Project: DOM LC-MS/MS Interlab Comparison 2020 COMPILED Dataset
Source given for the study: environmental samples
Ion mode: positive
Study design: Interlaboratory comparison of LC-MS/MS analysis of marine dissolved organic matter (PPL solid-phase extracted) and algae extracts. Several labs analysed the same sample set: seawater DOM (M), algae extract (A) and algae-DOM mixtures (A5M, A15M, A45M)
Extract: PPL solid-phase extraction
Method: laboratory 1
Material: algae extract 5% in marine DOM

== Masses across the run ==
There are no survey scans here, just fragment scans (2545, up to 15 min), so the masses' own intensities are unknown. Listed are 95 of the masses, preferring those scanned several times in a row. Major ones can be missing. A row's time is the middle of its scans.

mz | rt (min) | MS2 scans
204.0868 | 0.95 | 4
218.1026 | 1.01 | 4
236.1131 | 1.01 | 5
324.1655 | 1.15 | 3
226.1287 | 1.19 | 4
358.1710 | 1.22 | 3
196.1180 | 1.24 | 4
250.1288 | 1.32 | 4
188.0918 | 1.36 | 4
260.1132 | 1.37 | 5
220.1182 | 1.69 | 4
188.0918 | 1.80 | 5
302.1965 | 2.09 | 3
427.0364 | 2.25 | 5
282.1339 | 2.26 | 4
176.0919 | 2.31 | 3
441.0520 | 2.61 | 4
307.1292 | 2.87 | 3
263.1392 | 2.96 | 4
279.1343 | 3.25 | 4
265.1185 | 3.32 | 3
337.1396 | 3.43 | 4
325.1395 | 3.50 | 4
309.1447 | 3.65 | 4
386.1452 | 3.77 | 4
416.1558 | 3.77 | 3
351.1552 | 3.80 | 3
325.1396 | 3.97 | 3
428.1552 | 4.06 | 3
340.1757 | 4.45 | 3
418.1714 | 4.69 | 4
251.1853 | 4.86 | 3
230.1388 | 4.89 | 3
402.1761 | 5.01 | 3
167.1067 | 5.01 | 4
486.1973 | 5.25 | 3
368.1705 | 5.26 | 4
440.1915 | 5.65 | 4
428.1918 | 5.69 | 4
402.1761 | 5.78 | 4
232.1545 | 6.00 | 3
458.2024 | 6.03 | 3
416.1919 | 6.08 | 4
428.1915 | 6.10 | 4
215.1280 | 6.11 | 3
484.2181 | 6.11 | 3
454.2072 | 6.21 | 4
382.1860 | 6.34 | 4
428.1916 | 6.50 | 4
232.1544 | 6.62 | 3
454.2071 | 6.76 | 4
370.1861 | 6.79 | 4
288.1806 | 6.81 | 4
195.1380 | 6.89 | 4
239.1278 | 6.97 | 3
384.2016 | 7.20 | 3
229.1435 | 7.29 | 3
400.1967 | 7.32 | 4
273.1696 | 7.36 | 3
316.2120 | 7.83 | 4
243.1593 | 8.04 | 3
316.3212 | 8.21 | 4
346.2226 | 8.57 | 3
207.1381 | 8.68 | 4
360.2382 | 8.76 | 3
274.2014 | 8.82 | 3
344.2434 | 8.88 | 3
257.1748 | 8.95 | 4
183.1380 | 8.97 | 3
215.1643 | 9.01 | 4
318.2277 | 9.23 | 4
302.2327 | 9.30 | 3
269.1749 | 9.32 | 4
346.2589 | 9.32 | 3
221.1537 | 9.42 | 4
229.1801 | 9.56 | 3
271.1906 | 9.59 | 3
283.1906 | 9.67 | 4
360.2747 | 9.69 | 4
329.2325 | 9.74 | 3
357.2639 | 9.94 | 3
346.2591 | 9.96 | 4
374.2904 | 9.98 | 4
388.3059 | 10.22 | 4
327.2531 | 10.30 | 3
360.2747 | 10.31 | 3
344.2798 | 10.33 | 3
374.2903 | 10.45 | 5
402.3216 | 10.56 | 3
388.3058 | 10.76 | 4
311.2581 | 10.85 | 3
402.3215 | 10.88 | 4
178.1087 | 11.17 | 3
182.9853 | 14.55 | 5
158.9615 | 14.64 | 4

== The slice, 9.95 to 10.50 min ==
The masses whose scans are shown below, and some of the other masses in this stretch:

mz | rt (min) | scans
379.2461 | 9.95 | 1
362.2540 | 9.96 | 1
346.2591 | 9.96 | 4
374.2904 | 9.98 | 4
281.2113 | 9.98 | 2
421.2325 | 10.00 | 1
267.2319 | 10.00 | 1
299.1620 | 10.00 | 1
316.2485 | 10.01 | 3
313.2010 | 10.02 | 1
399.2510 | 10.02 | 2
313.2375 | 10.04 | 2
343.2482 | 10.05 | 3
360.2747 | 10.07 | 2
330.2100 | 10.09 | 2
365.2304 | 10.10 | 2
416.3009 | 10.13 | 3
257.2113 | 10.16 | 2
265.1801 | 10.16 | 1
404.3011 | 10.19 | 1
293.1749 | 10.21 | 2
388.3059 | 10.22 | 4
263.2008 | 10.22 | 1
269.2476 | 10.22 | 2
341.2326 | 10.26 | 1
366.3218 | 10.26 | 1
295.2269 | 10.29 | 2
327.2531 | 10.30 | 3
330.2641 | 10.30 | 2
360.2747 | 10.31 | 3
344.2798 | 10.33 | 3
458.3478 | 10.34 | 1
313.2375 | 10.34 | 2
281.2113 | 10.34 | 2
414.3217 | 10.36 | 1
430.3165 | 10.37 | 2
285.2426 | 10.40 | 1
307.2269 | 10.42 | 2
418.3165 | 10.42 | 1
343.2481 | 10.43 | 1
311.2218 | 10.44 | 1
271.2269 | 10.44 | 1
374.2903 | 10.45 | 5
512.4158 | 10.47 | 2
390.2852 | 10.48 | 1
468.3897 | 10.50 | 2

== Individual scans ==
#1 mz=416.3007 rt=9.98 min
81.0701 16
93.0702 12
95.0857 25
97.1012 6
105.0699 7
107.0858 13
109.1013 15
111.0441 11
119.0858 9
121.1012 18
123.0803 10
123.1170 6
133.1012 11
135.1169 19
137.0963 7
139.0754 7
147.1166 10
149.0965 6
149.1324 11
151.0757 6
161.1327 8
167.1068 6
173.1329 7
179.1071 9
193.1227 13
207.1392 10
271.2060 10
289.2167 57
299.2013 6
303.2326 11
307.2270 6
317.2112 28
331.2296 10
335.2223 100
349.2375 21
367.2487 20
C22H42NO6+; most likely C22H38O6 as [M+NH4]+. No structure assigned.
Annotated peaks: 367.2487 C21H35O5+; 349.2375 C21H33O4+; 335.2223 C20H31O4+; 317.2112 C20H29O3+; 307.2270 C19H31O3+; 303.2326 C20H31O2+; 299.2013 C20H27O2+; 289.2167 C19H29O2+; 271.2060 C19H27O+; 193.1227 C12H17O2+; 179.1071 C11H15O2+; 173.1329 C13H17+; 167.1068 C10H15O2+; 161.1327 C12H17+; 151.0757 C9H11O2+; 149.1324 C11H17+; 149.0965 C10H13O+; 147.1166 C11H15+; 139.0754 C8H11O2+; 137.0963 C9H13O+; 135.1169 C10H15+; 133.1012 C10H13+; 123.1170 C9H15+; 123.0803 C8H11O+; 121.1012 C9H13+; 119.0858 C9H11+; 111.0441 C6H7O2+; 109.1013 C8H13+; 107.0858 C8H11+; 105.0699 C8H9+; 97.1012 C7H13+; 95.0857 C7H11+; 93.0702 C7H9+; 81.0701 C6H9+

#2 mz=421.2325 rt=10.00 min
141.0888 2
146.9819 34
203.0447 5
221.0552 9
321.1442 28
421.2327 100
C18H39NaO7P+; most likely C18H39O7P as [M+Na]+. No structure assigned.
Chance of each structure for C18H39O7P [M+Na]+: 0.17 Tri(butoxyethyl)phosphate, CCCCOCCOP(=O)(OCCOCCCC)OCCOCCCC; 0.83 other
Annotated peaks: 421.2327 C18H39NaO7P+ precursor; 321.1442 C12H27NaO6P+; 221.0552 C6H15NaO5P+; 203.0447 C6H13NaO4P+; 146.9819 C2H5NaO4P+; 141.0888 C6H14NaO2+

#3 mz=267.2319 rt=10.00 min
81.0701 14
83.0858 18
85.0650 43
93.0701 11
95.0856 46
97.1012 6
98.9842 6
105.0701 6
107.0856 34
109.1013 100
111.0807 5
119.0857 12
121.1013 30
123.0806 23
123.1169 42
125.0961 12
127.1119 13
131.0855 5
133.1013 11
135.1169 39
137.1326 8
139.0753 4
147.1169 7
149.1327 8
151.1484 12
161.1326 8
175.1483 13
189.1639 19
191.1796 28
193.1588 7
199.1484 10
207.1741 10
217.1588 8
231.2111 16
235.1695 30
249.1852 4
C17H31O2+; most likely C17H30O2 as [M+H]+. No structure assigned.
Annotated peaks: 231.2111 C17H27+ (loss of 2 H2O); 207.1741 C14H23O+ (loss of C3H8O); 193.1588 C13H21O+ (loss of C4H10O); 191.1796 C14H23+ (loss of C3H8O2); 189.1639 C14H21+; 151.1484 C11H19+; 149.1327 C11H17+; 139.0753 C8H11O2+; 137.1326 C10H17+; 135.1169 C10H15+; 133.1013 C10H13+; 131.0855 C10H11+; 127.1119 C8H15O+; 125.0961 C8H13O+; 123.1169 C9H15+; 123.0806 C8H11O+; 121.1013 C9H13+; 119.0857 C9H11+; 111.0807 C7H11O+; 109.1013 C8H13+; 107.0856 C8H11+; 105.0701 C8H9+; 97.1012 C7H13+; 95.0856 C7H11+; 93.0701 C7H9+; 85.0650 C5H9O+; 83.0858 C6H11+; 81.0701 C6H9+

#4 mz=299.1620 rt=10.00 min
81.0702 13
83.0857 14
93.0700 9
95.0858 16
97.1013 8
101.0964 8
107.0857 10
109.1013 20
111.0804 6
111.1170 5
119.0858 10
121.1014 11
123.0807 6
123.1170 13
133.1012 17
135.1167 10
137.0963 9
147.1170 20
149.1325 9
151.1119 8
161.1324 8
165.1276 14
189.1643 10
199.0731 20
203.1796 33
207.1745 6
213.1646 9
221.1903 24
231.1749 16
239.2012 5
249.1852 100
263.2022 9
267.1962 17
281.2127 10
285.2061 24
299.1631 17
The ion is C17H24NaO3+. Another ion of the same compound would help confirm this.
Annotated peaks: 299.1631 C17H24NaO3+ precursor; 231.1749 C16H23O+ (loss of CHNaO2); 213.1646 C16H21+ (loss of CH3NaO3); 207.1745 C14H23O+ (loss of C3HNaO2); 203.1796 C15H23+ (loss of C2HNaO3); 199.0731 C11H12NaO2+; 189.1643 C14H21+; 165.1276 C11H17O+; 161.1324 C12H17+; 151.1119 C10H15O+; 149.1325 C11H17+; 147.1170 C11H15+; 137.0963 C9H13O+; 135.1167 C10H15+; 133.1012 C10H13+; 123.1170 C9H15+; 123.0807 C8H11O+; 121.1014 C9H13+; 119.0858 C9H11+; 111.1170 C8H15+; 111.0804 C7H11O+; 109.1013 C8H13+; 107.0857 C8H11+; 101.0964 C6H13O+; 97.1013 C7H13+; 95.0858 C7H11+; 93.0700 C7H9+; 83.0857 C6H11+; 81.0702 C6H9+

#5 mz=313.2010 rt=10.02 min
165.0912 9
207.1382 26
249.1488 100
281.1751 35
Tentative composition C17H29O5+.
Annotated peaks: 281.1751 C16H25O4+ (loss of CH4O); 249.1488 C15H21O3+; 207.1382 C13H19O2+; 165.0912 C10H13O2+

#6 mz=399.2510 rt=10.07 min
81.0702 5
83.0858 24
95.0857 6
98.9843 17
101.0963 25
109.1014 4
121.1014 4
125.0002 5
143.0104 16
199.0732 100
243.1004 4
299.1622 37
Appears at about the same time as scan 2, and together they fit one molecule, C18H39O7P, as [M+Na]+ there and [M+H]+ here. C18H39O7P, [M+H]+: Tri(butoxyethyl)phosphate or an isomer (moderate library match). CCCCOCCOP(=O)(OCCOCCCC)OCCOCCCC. Belongs to Organic acids and derivatives > Organic phosphoric acids and derivatives.
Annotated peaks: 299.1622 C12H28O6P+; 243.1004 C8H20O6P+; 199.0732 C6H16O5P+; 143.0104 C2H8O5P+; 125.0002 C2H6O4P+; 101.0963 C6H13O+; 98.9843 H4O4P+; 83.0858 C6H11+

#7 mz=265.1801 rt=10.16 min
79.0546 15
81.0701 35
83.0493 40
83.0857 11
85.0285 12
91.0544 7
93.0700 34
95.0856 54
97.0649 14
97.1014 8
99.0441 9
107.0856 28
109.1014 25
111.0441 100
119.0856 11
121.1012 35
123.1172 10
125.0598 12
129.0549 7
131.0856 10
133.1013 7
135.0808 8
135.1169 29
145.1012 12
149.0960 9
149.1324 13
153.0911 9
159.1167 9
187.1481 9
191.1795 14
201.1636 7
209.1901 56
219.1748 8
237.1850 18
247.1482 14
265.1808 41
The ion is C16H25O3+.
Annotated peaks: 265.1808 C16H25O3+ precursor; 237.1850 C15H25O2+ (loss of CO); 219.1748 C15H23O+ (loss of CH2O2); 209.1901 C14H25O+ (loss of C2O2); 201.1636 C15H21+ (loss of CH2O2 + H2O); 191.1795 C14H23+ (loss of C2H2O3); 187.1481 C14H19+ (loss of C2H6O3); 159.1167 C12H15+; 153.0911 C9H13O2+; 149.1324 C11H17+; 149.0960 C10H13O+; 145.1012 C11H13+; 135.1169 C10H15+; 135.0808 C9H11O+; 133.1013 C10H13+; 131.0856 C10H11+; 129.0549 C6H9O3+; 125.0598 C7H9O2+; 123.1172 C9H15+; 121.1012 C9H13+; 119.0856 C9H11+; 111.0441 C6H7O2+; 109.1014 C8H13+; 107.0856 C8H11+; 99.0441 C5H7O2+; 97.1014 C7H13+; 97.0649 C6H9O+; 95.0856 C7H11+; 93.0700 C7H9+; 91.0544 C7H7+; 85.0285 C4H5O2+; 83.0857 C6H11+; 83.0493 C5H7O+; 81.0701 C6H9+; 79.0546 C6H7+

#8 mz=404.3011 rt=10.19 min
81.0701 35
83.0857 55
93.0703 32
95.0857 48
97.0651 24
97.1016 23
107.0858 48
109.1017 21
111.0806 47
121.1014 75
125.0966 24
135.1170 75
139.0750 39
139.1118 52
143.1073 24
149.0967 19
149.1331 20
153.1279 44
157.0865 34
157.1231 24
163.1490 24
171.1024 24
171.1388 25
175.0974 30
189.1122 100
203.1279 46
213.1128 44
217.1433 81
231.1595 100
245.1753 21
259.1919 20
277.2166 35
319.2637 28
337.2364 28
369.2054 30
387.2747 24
C21H42NO6+; most likely C21H38O6 as [M+NH4]+. No structure assigned.
Annotated peaks: 387.2747 C21H39O6+ (loss of NH3); 277.2166 C18H29O2+; 245.1753 C13H25O4+; 231.1595 C12H23O4+; 217.1433 C11H21O4+; 213.1128 C11H17O4+; 203.1279 C10H19O4+; 189.1122 C9H17O4+; 175.0974 C8H15O4+; 171.1388 C10H19O2+; 171.1024 C9H15O3+; 163.1490 C12H19+; 157.1231 C9H17O2+; 157.0865 C8H13O3+; 153.1279 C10H17O+; 149.1331 C11H17+; 149.0967 C10H13O+; 143.1073 C8H15O2+; 139.1118 C9H15O+; 139.0750 C8H11O2+; 135.1170 C10H15+; 125.0966 C8H13O+; 121.1014 C9H13+; 111.0806 C7H11O+; 109.1017 C8H13+; 107.0858 C8H11+; 97.1016 C7H13+; 97.0651 C6H9O+; 95.0857 C7H11+; 93.0703 C7H9+; 83.0857 C6H11+; 81.0701 C6H9+

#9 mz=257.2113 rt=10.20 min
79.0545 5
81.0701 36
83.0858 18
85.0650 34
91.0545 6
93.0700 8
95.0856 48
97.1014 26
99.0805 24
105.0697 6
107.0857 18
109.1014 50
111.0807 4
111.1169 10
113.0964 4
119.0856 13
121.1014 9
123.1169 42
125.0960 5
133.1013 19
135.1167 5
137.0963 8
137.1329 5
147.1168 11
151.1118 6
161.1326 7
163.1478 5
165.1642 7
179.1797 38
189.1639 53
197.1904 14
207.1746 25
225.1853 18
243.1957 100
The ion is C15H29O3+.
Annotated peaks: 243.1957 C14H27O3+ (loss of CH2); 225.1853 C14H25O2+ (loss of CH4O); 207.1746 C14H23O+; 197.1904 C13H25O+ (loss of C2H4O2); 189.1639 C14H21+; 179.1797 C13H23+ (loss of C2H6O3); 165.1642 C12H21+ (loss of C3H8O3); 163.1478 C12H19+; 161.1326 C12H17+; 137.1329 C10H17+; 137.0963 C9H13O+; 135.1167 C10H15+; 133.1013 C10H13+; 125.0960 C8H13O+; 123.1169 C9H15+; 121.1014 C9H13+; 119.0856 C9H11+; 113.0964 C7H13O+; 111.1169 C8H15+; 111.0807 C7H11O+; 109.1014 C8H13+; 107.0857 C8H11+; 105.0697 C8H9+; 99.0805 C6H11O+; 97.1014 C7H13+; 95.0856 C7H11+; 93.0700 C7H9+; 91.0545 C7H7+; 85.0650 C5H9O+; 83.0858 C6H11+; 81.0701 C6H9+; 79.0545 C6H7+

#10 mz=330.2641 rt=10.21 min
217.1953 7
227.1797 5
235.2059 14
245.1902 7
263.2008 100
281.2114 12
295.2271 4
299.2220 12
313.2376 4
The ion is C18H36NO4+.
Annotated peaks: 313.2376 C18H33O4+ (loss of NH3); 299.2220 C17H31O4+ (loss of CH5N); 295.2271 C18H31O3+ (loss of H2O + NH3); 281.2114 C17H29O3+; 263.2008 C17H27O2+; 245.1902 C17H25O+; 235.2059 C16H27O+; 227.1797 C17H23+; 217.1953 C16H25+

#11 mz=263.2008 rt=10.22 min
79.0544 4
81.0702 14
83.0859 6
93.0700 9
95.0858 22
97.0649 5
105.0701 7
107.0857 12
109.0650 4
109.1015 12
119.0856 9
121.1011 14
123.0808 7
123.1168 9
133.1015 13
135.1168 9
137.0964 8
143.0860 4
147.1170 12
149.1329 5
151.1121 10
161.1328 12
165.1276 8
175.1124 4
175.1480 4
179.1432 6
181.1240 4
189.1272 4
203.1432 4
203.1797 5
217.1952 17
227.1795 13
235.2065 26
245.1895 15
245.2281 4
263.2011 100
The ion is C17H27O2+.
Annotated peaks: 263.2011 C17H27O2+ precursor; 245.1895 C17H25O+ (loss of H2O); 235.2065 C16H27O+ (loss of CO); 227.1795 C17H23+ (loss of 2 H2O); 217.1952 C16H25+ (loss of CH2O2); 203.1797 C15H23+ (loss of C2H4O2); 203.1432 C14H19O+ (loss of C3H8O); 189.1272 C13H17O+ (loss of C4H10O); 179.1432 C12H19O+ (loss of C5H8O); 175.1480 C13H19+ (loss of C4H8O2); 175.1124 C12H15O+ (loss of C5H12O); 165.1276 C11H17O+ (loss of C6H10O); 161.1328 C12H17+; 151.1121 C10H15O+; 149.1329 C11H17+; 147.1170 C11H15+; 143.0860 C11H11+; 137.0964 C9H13O+; 135.1168 C10H15+; 133.1015 C10H13+; 123.1168 C9H15+; 123.0808 C8H11O+; 121.1011 C9H13+; 119.0856 C9H11+; 109.1015 C8H13+; 109.0650 C7H9O+; 107.0857 C8H11+; 105.0701 C8H9+; 97.0649 C6H9O+; 95.0858 C7H11+; 93.0700 C7H9+; 83.0859 C6H11+; 81.0702 C6H9+; 79.0544 C6H7+

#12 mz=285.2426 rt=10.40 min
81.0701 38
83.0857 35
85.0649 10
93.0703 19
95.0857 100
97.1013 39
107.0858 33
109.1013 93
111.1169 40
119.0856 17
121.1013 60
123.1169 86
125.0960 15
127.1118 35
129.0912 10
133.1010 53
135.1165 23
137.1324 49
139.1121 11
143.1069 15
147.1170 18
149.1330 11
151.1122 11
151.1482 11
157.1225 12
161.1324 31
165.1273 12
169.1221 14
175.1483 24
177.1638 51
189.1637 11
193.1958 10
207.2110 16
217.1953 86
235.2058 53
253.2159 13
The ion is C17H33O3+.
Annotated peaks: 253.2159 C16H29O2+ (loss of CH4O); 235.2058 C16H27O+; 217.1953 C16H25+; 207.2110 C15H27+ (loss of C2H6O3); 193.1958 C14H25+ (loss of C3H8O3); 189.1637 C14H21+; 169.1221 C10H17O2+; 157.1225 C9H17O2+; 151.1482 C11H19+; 151.1122 C10H15O+; 149.1330 C11H17+; 147.1170 C11H15+; 143.1069 C8H15O2+; 139.1121 C9H15O+; 137.1324 C10H17+; 135.1165 C10H15+; 133.1010 C10H13+; 129.0912 C7H13O2+; 127.1118 C8H15O+; 125.0960 C8H13O+; 123.1169 C9H15+; 121.1013 C9H13+; 119.0856 C9H11+; 111.1169 C8H15+; 109.1013 C8H13+; 107.0858 C8H11+; 97.1013 C7H13+; 95.0857 C7H11+; 93.0703 C7H9+; 85.0649 C5H9O+; 83.0857 C6H11+; 81.0701 C6H9+

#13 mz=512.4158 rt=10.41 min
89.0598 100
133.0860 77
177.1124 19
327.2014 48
C26H58NO8+; most likely C26H54O8 as [M+NH4]+. No structure assigned. Class: Organooxygen compounds.
Annotated peaks: 327.2014 C14H31O8+; 177.1124 C8H17O4+; 133.0860 C6H13O3+; 89.0598 C4H9O2+

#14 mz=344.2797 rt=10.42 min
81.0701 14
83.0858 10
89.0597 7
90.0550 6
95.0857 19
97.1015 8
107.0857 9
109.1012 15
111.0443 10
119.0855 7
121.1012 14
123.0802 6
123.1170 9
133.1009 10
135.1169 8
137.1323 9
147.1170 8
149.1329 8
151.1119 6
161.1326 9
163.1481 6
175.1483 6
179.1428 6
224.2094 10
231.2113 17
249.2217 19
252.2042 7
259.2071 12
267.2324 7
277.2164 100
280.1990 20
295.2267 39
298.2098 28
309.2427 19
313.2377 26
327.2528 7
C19H38NO4+; most likely C19H34O4 as [M+NH4]+. No structure assigned.
Annotated peaks: 327.2528 C19H35O4+ (loss of NH3); 313.2377 C18H33O4+ (loss of CH5N); 309.2427 C19H33O3+ (loss of H2O + NH3); 295.2267 C18H31O3+; 277.2164 C18H29O2+; 267.2324 C17H31O2+ (loss of C2H7NO2); 249.2217 C17H29O+; 231.2113 C17H27+; 179.1428 C12H19O+; 175.1483 C13H19+; 163.1481 C12H19+; 161.1326 C12H17+; 151.1119 C10H15O+; 149.1329 C11H17+; 147.1170 C11H15+; 137.1323 C10H17+; 135.1169 C10H15+; 133.1009 C10H13+; 123.1170 C9H15+; 123.0802 C8H11O+; 121.1012 C9H13+; 119.0855 C9H11+; 111.0443 C6H7O2+; 109.1012 C8H13+; 107.0857 C8H11+; 97.1015 C7H13+; 95.0857 C7H11+; 83.0858 C6H11+; 81.0701 C6H9+

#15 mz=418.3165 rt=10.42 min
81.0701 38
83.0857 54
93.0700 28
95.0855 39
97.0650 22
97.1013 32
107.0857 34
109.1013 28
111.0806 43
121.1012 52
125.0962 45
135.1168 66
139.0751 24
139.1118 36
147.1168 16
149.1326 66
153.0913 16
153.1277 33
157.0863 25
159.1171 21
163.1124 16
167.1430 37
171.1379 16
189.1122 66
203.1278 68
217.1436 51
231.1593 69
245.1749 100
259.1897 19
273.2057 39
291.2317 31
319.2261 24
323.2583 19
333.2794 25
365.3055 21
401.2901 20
C22H44NO6+; most likely C22H40O6 as [M+NH4]+. No structure assigned. Class: Fatty Acyls.
Annotated peaks: 401.2901 C22H41O6+ (loss of NH3); 323.2583 C20H35O3+; 291.2317 C19H31O2+; 273.2057 C15H29O4+; 259.1897 C14H27O4+; 245.1749 C13H25O4+; 231.1593 C12H23O4+; 217.1436 C11H21O4+; 203.1278 C10H19O4+; 189.1122 C9H17O4+; 171.1379 C10H19O2+; 167.1430 C11H19O+; 163.1124 C11H15O+; 159.1171 C12H15+; 157.0863 C8H13O3+; 153.1277 C10H17O+; 153.0913 C9H13O2+; 149.1326 C11H17+; 147.1168 C11H15+; 139.1118 C9H15O+; 139.0751 C8H11O2+; 135.1168 C10H15+; 125.0962 C8H13O+; 121.1012 C9H13+; 111.0806 C7H11O+; 109.1013 C8H13+; 107.0857 C8H11+; 97.1013 C7H13+; 97.0650 C6H9O+; 95.0855 C7H11+; 93.0700 C7H9+; 83.0857 C6H11+; 81.0701 C6H9+

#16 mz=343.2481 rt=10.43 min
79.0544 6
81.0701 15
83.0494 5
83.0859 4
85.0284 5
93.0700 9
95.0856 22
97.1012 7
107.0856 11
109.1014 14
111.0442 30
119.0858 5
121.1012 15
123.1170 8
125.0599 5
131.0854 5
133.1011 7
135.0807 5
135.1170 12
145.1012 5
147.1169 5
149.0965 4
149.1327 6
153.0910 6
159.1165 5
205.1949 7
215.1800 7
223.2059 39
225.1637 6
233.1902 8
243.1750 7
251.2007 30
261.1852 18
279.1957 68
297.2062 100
C19H35O5+; most likely C19H34O5 as [M+H]+. No structure assigned. Class: Fatty Acyls.
Annotated peaks: 297.2062 C17H29O4+ (loss of C2H6O); 279.1957 C17H27O3+; 261.1852 C17H25O2+; 251.2007 C16H27O2+ (loss of C3H8O3); 243.1750 C17H23O+; 233.1902 C16H25O+; 225.1637 C17H21+; 223.2059 C15H27O+; 215.1800 C16H23+; 205.1949 C15H25+; 159.1165 C12H15+; 153.0910 C9H13O2+; 149.1327 C11H17+; 149.0965 C10H13O+; 147.1169 C11H15+; 145.1012 C11H13+; 135.1170 C10H15+; 135.0807 C9H11O+; 133.1011 C10H13+; 131.0854 C10H11+; 125.0599 C7H9O2+; 123.1170 C9H15+; 121.1012 C9H13+; 119.0858 C9H11+; 111.0442 C6H7O2+; 109.1014 C8H13+; 107.0856 C8H11+; 97.1012 C7H13+; 95.0856 C7H11+; 93.0700 C7H9+; 85.0284 C4H5O2+; 83.0859 C6H11+; 83.0494 C5H7O+; 81.0701 C6H9+; 79.0544 C6H7+

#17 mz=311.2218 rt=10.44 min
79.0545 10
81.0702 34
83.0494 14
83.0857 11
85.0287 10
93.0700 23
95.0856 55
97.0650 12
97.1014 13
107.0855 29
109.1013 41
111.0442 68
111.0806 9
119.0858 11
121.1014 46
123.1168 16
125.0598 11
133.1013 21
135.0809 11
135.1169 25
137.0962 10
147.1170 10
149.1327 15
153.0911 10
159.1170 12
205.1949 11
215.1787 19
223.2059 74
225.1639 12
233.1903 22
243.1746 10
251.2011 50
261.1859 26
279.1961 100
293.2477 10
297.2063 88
The ion is C18H31O4+.
Annotated peaks: 297.2063 C17H29O4+ (loss of CH2); 279.1961 C17H27O3+ (loss of CH4O); 261.1859 C17H25O2+; 251.2011 C16H27O2+ (loss of C2H4O2); 243.1746 C17H23O+; 233.1903 C16H25O+ (loss of C2H6O3); 225.1639 C17H21+; 223.2059 C15H27O+ (loss of C3H4O3); 215.1787 C16H23+; 205.1949 C15H25+; 159.1170 C12H15+; 153.0911 C9H13O2+; 149.1327 C11H17+; 147.1170 C11H15+; 137.0962 C9H13O+; 135.1169 C10H15+; 135.0809 C9H11O+; 133.1013 C10H13+; 125.0598 C7H9O2+; 123.1168 C9H15+; 121.1014 C9H13+; 119.0858 C9H11+; 111.0806 C7H11O+; 111.0442 C6H7O2+; 109.1013 C8H13+; 107.0855 C8H11+; 97.1014 C7H13+; 97.0650 C6H9O+; 95.0856 C7H11+; 93.0700 C7H9+; 85.0287 C4H5O2+; 83.0857 C6H11+; 83.0494 C5H7O+; 81.0702 C6H9+; 79.0545 C6H7+

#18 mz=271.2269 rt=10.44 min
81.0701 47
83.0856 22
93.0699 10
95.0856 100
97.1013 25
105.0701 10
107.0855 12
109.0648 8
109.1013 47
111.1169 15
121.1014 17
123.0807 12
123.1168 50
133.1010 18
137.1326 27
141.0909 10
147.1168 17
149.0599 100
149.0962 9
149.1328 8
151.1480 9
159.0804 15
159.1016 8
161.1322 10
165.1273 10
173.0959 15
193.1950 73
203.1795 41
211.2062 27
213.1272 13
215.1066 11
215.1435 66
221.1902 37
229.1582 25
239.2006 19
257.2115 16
C16H31O3+; most likely C16H30O3 as [M+H]+. No structure assigned.
Annotated peaks: 257.2115 C15H29O3+ (loss of CH2); 239.2006 C15H27O2+ (loss of CH4O); 221.1902 C15H25O+; 211.2062 C14H27O+ (loss of C2H4O2); 203.1795 C15H23+; 193.1950 C14H25+ (loss of C2H6O3); 159.1016 C8H15O3+; 151.1480 C11H19+; 149.1328 C11H17+; 149.0962 C10H13O+; 147.1168 C11H15+; 141.0909 C8H13O2+; 137.1326 C10H17+; 133.1010 C10H13+; 123.1168 C9H15+; 123.0807 C8H11O+; 121.1014 C9H13+; 111.1169 C8H15+; 109.1013 C8H13+; 109.0648 C7H9O+; 107.0855 C8H11+; 105.0701 C8H9+; 97.1013 C7H13+; 95.0856 C7H11+; 93.0699 C7H9+; 83.0856 C6H11+; 81.0701 C6H9+

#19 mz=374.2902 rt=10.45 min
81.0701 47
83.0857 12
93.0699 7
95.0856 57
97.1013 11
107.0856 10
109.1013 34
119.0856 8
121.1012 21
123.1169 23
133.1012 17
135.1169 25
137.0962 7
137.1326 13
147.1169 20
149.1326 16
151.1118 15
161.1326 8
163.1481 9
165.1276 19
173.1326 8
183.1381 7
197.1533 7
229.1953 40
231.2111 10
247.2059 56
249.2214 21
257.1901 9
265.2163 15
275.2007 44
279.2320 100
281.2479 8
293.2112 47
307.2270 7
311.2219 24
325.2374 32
The ion is C20H40NO5+.
Annotated peaks: 325.2374 C19H33O4+; 311.2219 C18H31O4+; 307.2270 C19H31O3+; 293.2112 C18H29O3+; 281.2479 C18H33O2+ (loss of C2H7NO3); 279.2320 C18H31O2+; 275.2007 C18H27O2+; 265.2163 C17H29O2+; 257.1901 C18H25O+; 249.2214 C17H29O+; 247.2059 C17H27O+; 231.2111 C17H27+; 229.1953 C17H25+; 197.1533 C12H21O2+; 183.1381 C11H19O2+; 173.1326 C13H17+; 165.1276 C11H17O+; 163.1481 C12H19+; 161.1326 C12H17+; 151.1118 C10H15O+; 149.1326 C11H17+; 147.1169 C11H15+; 137.1326 C10H17+; 137.0962 C9H13O+; 135.1169 C10H15+; 133.1012 C10H13+; 123.1169 C9H15+; 121.1012 C9H13+; 119.0856 C9H11+; 109.1013 C8H13+; 107.0856 C8H11+; 97.1013 C7H13+; 95.0856 C7H11+; 93.0699 C7H9+; 83.0857 C6H11+; 81.0701 C6H9+

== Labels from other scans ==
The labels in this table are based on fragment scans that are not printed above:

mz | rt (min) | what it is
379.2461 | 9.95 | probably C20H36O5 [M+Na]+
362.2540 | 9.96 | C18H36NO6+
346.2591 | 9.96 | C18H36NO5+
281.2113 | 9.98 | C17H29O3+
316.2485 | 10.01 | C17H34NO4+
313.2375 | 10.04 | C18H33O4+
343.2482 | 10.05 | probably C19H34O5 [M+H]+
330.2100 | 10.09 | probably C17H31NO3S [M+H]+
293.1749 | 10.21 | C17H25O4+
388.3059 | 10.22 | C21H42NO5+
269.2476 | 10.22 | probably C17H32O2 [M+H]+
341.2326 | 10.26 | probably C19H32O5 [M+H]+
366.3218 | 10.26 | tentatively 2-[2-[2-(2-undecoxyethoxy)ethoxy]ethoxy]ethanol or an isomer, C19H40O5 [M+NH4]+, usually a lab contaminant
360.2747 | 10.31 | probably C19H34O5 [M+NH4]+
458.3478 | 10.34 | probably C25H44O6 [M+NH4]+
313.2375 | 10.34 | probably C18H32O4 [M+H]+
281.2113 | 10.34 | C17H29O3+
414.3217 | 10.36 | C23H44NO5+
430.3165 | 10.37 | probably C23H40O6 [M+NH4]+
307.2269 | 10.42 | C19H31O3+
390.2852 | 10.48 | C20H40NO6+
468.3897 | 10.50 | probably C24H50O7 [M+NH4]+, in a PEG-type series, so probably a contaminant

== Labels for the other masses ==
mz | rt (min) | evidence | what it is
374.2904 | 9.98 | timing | probably [M+NH4]+ of the molecule that gives 379.2461 (C20H36O5)
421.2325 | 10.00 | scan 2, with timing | probably [M+Na]+ of the molecule that gives 399.2510 (tentatively Tri(butoxyethyl)phosphate or an isomer), usually a lab contaminant
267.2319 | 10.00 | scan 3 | probably C17H30O2 [M+H]+
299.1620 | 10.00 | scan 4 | probably C17H24NaO3+
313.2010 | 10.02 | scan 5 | tentatively C17H29O5+
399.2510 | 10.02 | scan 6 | tentatively Tri(butoxyethyl)phosphate or an isomer, C18H39O7P [M+H]+, usually a lab contaminant
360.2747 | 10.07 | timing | probably [M+NH4]+ of the molecule that gives 343.2482 (C19H34O5)
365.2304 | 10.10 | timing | probably [M+Na]+ of the molecule that gives 343.2482 (C19H34O5)
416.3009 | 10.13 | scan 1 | probably C22H38O6 [M+NH4]+
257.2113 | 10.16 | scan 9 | C15H29O3+
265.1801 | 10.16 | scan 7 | C16H25O3+
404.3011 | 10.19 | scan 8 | probably C21H38O6 [M+NH4]+
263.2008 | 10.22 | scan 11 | C17H27O2+
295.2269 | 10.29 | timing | probably [M+H-H2O]+ of the molecule that gives 313.2375 (C18H32O4)
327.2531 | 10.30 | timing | probably [M+H]+ of the molecule that gives 344.2798 (C19H34O4)
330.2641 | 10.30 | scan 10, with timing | probably [M+NH4]+ of the molecule that gives 313.2375 (C18H32O4)
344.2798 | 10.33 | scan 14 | probably C19H34O4 [M+NH4]+
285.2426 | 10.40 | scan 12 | C17H33O3+
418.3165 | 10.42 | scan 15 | probably C22H40O6 [M+NH4]+
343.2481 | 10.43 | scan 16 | probably C19H34O5 [M+H]+
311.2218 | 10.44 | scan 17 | C18H31O4+
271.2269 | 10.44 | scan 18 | probably C16H30O3 [M+H]+
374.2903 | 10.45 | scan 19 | C20H40NO5+
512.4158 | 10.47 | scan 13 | probably C26H54O8 [M+NH4]+, in a PEG-type series, so probably a contaminant

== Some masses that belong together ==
- At 9.95 min, 2 masses probably come from one molecule, C20H36O5: 379.2461 [M+Na]+ and 374.2904 [M+NH4]+.
- At 10.02 min, 2 masses probably come from one molecule, tentatively Tri(butoxyethyl)phosphate or an isomer (C18H39O7P), usually a lab contaminant: 399.2510 [M+H]+ and 421.2325 [M+Na]+.
- At 10.05 min, 3 masses probably come from one molecule, C19H34O5: 343.2482 [M+H]+, 365.2304 [M+Na]+ and 360.2747 [M+NH4]+.
- At 10.33 min, 2 masses probably come from one molecule, C19H34O4: 344.2798 [M+NH4]+ and 327.2531 [M+H]+.
- At 10.34 min, 3 masses probably come from one molecule, C18H32O4: 313.2375 [M+H]+, 330.2641 [M+NH4]+ and 295.2269 [M+H-H2O]+.